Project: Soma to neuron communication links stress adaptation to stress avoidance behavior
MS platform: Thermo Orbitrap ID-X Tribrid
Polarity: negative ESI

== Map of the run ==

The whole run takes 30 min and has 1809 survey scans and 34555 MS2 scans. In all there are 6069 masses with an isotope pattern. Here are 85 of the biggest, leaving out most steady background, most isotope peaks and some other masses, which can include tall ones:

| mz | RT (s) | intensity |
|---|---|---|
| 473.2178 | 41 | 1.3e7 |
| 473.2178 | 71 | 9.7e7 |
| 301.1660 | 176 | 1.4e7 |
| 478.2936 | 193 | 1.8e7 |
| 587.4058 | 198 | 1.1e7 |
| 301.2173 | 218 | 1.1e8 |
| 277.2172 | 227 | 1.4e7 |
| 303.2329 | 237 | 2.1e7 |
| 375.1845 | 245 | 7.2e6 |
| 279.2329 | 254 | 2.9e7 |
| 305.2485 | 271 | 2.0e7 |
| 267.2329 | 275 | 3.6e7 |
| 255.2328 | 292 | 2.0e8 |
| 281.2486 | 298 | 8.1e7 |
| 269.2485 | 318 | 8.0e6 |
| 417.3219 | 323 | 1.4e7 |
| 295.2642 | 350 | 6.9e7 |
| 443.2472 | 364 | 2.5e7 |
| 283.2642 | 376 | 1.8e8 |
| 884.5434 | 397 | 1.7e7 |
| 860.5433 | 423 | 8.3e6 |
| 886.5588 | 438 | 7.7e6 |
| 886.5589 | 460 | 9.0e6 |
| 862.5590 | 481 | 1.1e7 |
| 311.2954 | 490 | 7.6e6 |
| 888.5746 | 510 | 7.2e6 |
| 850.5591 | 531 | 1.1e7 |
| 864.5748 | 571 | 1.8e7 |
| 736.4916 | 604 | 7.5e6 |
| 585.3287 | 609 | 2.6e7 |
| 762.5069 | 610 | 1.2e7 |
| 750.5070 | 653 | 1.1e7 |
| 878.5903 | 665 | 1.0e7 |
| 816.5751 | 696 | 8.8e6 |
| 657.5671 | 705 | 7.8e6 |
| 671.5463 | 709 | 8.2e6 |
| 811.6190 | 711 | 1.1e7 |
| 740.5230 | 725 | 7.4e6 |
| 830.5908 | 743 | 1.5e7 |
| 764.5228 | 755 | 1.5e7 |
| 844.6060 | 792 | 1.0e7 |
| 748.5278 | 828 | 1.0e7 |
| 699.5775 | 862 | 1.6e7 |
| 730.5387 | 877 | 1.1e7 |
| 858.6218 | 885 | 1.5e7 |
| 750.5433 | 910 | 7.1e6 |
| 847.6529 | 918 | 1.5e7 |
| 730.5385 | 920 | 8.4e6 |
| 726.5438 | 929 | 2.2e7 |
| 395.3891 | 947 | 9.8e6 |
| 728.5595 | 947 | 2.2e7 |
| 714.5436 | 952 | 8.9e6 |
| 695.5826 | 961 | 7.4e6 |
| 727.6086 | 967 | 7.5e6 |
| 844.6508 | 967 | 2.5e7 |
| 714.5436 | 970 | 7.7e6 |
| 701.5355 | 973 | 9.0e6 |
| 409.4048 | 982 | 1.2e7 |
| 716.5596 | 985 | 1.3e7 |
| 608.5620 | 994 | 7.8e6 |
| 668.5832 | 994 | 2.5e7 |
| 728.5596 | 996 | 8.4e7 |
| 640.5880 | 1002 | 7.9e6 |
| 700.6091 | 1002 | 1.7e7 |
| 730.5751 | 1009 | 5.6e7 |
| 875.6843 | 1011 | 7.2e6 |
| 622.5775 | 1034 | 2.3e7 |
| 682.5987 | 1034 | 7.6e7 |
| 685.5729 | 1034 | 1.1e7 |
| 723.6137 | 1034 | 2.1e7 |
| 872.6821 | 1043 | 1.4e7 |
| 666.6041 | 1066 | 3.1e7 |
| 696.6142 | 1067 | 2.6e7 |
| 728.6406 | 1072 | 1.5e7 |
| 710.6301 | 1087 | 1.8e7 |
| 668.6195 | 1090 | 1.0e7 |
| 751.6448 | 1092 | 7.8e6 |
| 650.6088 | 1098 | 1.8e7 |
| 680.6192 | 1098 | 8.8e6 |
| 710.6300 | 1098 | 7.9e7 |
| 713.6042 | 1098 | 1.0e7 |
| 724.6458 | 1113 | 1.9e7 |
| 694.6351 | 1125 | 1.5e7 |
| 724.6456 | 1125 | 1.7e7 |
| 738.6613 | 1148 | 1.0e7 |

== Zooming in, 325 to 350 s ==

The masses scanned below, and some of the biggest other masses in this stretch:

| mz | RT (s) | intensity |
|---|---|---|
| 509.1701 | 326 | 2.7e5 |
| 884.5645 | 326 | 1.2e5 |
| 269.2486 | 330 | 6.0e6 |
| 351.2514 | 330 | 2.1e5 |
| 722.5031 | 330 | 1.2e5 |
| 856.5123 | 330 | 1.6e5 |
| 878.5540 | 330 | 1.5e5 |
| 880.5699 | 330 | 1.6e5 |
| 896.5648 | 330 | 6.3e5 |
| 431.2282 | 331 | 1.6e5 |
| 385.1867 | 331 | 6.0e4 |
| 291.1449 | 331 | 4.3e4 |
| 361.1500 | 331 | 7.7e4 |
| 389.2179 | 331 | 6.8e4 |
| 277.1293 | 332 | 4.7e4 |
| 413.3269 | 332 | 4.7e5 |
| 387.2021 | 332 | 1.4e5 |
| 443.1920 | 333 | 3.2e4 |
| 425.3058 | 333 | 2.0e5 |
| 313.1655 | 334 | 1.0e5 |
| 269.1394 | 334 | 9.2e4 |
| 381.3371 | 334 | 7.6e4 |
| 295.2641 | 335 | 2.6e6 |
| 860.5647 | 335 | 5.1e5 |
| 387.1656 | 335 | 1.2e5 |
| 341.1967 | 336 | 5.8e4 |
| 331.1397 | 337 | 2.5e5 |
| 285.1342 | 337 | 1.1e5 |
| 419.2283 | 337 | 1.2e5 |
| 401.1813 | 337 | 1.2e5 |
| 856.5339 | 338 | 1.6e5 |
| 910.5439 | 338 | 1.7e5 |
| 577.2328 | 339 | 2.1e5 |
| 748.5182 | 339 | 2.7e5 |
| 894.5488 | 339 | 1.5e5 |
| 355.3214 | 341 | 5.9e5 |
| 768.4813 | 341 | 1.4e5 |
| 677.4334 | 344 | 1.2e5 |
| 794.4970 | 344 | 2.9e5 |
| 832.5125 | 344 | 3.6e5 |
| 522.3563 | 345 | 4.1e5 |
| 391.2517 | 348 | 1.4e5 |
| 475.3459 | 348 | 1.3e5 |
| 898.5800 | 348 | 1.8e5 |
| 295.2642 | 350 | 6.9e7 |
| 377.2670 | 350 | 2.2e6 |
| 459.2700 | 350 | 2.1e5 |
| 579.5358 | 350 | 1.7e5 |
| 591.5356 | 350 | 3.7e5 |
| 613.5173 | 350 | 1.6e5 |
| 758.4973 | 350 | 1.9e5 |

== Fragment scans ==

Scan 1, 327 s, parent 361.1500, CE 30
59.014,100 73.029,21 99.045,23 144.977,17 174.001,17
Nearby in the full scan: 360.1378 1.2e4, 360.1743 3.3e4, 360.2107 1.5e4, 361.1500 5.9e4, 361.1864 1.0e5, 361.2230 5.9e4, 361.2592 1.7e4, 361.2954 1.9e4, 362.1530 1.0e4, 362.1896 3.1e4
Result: Ion formula C16H25O9-; adduct and structure open.
Peak formulas, by exact mass:
59.014 C2H3O2-
73.029 C3H5O2-
99.045 C5H7O2-

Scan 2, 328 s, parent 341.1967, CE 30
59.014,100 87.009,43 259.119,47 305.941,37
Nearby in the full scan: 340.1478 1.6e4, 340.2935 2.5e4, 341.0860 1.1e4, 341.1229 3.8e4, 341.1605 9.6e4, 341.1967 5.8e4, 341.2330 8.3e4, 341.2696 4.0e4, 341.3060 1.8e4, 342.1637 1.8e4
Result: Ion formula C18H29O6-; adduct and structure open.
Peak formulas, by exact mass:
59.014 C2H3O2-
87.009 C3H3O3-
259.119 C12H19O6- loss of C6H10

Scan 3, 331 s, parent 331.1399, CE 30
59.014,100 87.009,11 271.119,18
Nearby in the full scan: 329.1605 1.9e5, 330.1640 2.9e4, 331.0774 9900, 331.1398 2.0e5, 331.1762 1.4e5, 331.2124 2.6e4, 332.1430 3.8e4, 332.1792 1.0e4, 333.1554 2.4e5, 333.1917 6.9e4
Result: Ion formula C15H23O8-; adduct and structure open.
Peak formulas, by exact mass:
59.014 C2H3O2-
87.009 C3H3O3-
271.119 C13H19O6- loss of C2H4O2

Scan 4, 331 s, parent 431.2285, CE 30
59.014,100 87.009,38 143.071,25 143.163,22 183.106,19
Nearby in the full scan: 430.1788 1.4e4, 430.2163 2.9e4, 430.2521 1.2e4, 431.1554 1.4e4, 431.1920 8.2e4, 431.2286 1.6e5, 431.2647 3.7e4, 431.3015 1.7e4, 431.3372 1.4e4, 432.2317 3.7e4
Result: Ion formula C21H35O9-; adduct and structure open. This scan alone may not settle the call. The spectrum may be mixed.
Peak formulas, by exact mass:
59.014 C2H3O2-
87.009 C3H3O3-
143.071 C7H11O3-

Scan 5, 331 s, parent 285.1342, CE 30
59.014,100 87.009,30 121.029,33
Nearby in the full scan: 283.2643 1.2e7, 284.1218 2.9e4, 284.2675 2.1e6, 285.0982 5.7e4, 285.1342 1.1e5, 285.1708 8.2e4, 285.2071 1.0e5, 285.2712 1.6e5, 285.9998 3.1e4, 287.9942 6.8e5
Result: Ion formula C14H21O6-; adduct and structure open.
Peak formulas, by exact mass:
59.014 C2H3O2-
87.009 C3H3O3-
121.029 C7H5O2-

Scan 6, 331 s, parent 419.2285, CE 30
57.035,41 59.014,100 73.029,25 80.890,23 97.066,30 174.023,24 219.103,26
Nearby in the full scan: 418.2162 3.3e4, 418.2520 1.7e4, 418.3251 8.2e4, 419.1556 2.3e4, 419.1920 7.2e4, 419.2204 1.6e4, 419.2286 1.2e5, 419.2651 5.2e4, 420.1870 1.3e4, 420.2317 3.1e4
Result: Tentative composition C20H35O9-. The spectrum may be mixed.
Peak formulas, by exact mass:
57.035 C3H5O-
59.014 C2H3O2-
73.029 C3H5O2-
97.066 C6H9O-
219.103 C13H15O3-

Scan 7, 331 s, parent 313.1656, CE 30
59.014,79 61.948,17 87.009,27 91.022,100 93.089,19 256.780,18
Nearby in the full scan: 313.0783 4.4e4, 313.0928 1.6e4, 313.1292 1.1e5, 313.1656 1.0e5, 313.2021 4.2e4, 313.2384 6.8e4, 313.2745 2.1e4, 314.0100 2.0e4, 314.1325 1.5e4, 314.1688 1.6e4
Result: Tentative composition C16H25O6-. This scan alone may not settle the call. The spectrum may be mixed.

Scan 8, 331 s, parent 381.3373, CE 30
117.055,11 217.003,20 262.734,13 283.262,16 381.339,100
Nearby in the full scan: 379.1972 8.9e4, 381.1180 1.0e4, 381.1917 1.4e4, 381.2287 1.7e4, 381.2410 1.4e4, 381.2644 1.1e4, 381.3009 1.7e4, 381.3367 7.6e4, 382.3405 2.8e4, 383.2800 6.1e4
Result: Tentative composition C24H45O3-. This scan alone may not settle the call. The spectrum may be mixed.

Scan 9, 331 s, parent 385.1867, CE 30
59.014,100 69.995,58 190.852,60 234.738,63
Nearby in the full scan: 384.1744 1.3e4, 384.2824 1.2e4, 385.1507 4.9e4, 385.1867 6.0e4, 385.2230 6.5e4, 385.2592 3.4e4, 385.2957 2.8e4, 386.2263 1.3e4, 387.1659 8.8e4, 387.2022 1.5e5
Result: Tentative composition C19H29O8-. This scan alone may not settle the call. The spectrum may be mixed.

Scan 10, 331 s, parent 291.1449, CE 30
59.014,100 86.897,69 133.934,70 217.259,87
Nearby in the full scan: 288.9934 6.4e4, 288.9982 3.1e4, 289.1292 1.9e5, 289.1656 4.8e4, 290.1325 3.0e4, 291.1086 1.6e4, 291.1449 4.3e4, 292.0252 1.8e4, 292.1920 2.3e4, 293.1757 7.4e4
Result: Ion formula C13H23O7-; adduct and structure open. Another ion of the same compound would help confirm this. Much of the strong signal is not assigned to this ion.

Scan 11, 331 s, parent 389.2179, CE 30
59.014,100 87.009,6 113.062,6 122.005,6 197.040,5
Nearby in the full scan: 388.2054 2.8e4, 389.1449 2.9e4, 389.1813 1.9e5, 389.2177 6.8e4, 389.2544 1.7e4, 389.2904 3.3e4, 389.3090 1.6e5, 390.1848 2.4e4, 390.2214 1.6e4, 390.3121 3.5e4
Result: Ion formula C19H33O8-; adduct and structure open.
Peak formulas, by exact mass:
59.014 C2H3O2-
87.009 C3H3O3-
113.062 C6H9O2-

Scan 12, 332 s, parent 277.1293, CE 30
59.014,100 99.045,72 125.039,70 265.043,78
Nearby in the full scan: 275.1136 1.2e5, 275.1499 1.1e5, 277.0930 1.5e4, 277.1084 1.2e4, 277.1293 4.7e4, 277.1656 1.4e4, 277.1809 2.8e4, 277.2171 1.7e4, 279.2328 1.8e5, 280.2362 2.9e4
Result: Ion formula C12H21O7-; adduct and structure open. This scan alone may not settle the call. The spectrum may be mixed.
Peak formulas, by exact mass:
59.014 C2H3O2-
99.045 C5H7O2-

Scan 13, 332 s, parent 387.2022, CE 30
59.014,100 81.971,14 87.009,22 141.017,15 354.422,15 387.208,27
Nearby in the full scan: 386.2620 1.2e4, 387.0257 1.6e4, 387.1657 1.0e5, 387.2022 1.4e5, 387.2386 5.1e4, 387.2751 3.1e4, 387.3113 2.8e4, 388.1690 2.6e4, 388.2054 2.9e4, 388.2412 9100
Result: Ion formula C19H31O8-; adduct and structure open.
Peak formulas, by exact mass:
59.014 C2H3O2-
87.009 C3H3O3-

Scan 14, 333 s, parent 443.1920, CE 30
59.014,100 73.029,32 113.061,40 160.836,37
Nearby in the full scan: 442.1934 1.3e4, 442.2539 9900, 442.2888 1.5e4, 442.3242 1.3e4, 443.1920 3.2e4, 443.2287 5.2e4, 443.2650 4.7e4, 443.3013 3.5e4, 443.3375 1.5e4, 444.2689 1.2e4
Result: Tentative composition C21H31O10-. The spectrum may be mixed.
Peak formulas, by exact mass:
59.014 C2H3O2-
73.029 C3H5O2-
113.061 C6H9O2-

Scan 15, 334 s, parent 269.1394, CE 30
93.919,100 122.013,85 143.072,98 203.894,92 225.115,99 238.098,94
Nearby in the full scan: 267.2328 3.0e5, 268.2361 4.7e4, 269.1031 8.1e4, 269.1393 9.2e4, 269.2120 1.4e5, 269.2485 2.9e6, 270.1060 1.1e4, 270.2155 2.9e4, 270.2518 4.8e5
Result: Tentative composition C14H21O5-. This scan alone may not settle the call. The spectrum may be mixed.

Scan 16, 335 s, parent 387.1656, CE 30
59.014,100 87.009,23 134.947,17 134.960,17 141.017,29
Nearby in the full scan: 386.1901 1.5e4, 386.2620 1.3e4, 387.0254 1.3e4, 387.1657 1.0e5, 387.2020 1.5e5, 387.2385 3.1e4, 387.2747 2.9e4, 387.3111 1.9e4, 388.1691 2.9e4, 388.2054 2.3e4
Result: Ion formula C18H27O9-; adduct and structure open.
Peak formulas, by exact mass:
59.014 C2H3O2-
87.009 C3H3O3-

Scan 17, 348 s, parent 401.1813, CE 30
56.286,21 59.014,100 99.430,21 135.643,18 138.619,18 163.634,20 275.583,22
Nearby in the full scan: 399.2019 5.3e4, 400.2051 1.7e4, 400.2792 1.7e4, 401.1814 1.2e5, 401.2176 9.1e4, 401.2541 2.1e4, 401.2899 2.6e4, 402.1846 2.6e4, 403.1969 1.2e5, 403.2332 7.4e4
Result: Ion formula C19H29O9-; adduct and structure open. This scan alone may not settle the call. Much of the strong signal is not assigned to this ion. The spectrum may be mixed.

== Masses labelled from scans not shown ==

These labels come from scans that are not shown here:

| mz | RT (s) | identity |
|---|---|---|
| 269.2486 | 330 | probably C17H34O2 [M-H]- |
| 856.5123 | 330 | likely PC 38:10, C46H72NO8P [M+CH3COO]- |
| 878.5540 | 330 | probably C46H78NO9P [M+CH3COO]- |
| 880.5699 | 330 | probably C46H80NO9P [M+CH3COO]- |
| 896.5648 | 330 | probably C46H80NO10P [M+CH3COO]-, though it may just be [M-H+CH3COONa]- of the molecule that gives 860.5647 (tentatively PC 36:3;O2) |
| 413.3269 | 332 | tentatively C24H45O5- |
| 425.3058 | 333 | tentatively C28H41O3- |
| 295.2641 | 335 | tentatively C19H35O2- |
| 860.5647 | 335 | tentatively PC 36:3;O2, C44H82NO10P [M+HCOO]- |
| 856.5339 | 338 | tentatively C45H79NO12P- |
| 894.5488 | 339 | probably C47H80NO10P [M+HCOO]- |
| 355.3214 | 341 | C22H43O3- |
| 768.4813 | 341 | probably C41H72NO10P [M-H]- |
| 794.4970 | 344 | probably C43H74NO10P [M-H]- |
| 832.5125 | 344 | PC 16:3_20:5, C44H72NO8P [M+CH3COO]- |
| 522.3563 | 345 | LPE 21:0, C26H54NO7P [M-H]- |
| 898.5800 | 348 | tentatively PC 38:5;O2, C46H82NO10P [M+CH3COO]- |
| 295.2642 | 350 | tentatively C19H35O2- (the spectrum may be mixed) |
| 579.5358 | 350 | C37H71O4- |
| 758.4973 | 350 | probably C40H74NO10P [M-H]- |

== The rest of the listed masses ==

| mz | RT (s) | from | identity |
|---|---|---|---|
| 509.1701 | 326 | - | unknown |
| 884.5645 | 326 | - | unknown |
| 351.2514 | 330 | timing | probably [M-H+CH3COONa]- of the molecule that gives 269.2486 (C17H34O2) |
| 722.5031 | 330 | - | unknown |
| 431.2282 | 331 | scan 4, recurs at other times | probably C21H35O9- (the spectrum may be mixed) (perhaps background, or a peak's tail) |
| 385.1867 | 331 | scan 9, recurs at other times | tentatively C19H29O8- (the spectrum may be mixed) (perhaps background, or a peak's tail) |
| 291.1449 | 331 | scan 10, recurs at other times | probably C13H23O7- (the spectrum may be mixed) (perhaps background, or a peak's tail) |
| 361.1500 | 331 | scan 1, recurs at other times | C16H25O9- (perhaps background, or a peak's tail) |
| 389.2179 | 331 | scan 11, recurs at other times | C19H33O8- (perhaps background, or a peak's tail) |
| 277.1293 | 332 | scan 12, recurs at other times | probably C12H21O7- (the spectrum may be mixed) (perhaps background, or a peak's tail) |
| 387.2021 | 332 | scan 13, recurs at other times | C19H31O8- (perhaps background, or a peak's tail) |
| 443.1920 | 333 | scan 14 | tentatively C21H31O10- (the spectrum may be mixed) |
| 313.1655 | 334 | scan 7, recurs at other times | tentatively C16H25O6- (the spectrum may be mixed) (perhaps background, or a peak's tail) |
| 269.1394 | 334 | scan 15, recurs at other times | tentatively C14H21O5- (the spectrum may be mixed) (perhaps background, or a peak's tail) |
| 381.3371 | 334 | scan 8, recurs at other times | tentatively C24H45O3- (the spectrum may be mixed) (perhaps background, or a peak's tail) |
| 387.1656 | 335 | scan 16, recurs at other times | C18H27O9- (perhaps background, or a peak's tail) |
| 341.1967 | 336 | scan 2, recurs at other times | C18H29O6- (perhaps background, or a peak's tail) |
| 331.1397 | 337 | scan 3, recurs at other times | C15H23O8- (perhaps background, or a peak's tail) |
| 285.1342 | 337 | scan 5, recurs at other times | C14H21O6- (perhaps background, or a peak's tail) |
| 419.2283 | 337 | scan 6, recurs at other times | tentatively C20H35O9- (the spectrum may be mixed) (perhaps background, or a peak's tail) |
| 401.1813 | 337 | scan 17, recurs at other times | probably C19H29O9- (the spectrum may be mixed) (perhaps background, or a peak's tail) |
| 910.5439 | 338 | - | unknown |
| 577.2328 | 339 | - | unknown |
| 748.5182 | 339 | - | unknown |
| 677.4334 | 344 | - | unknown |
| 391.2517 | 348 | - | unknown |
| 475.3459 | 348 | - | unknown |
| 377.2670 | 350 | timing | probably [M-H+CH3COONa]- of the molecule that gives 295.2642 (tentatively C19H36O2) |
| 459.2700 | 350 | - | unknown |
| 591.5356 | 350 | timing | probably [2M-H]- of the molecule that gives 295.2642 (tentatively C19H36O2) |
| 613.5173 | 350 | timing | probably [2M+Na-2H]- of the molecule that gives 295.2642 (tentatively C19H36O2) |

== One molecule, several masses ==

- At 330 s, 2 masses probably come from one molecule, C17H34O2: 269.2486 [M-H]- and 351.2514 [M-H+CH3COONa]-.
- At 350 s, 4 masses probably come from one molecule, C19H36O2: 295.2642 [M-H]-, 377.2670 [M-H+CH3COONa]-, 591.5356 [2M-H]- and 613.5173 [2M+Na-2H]-.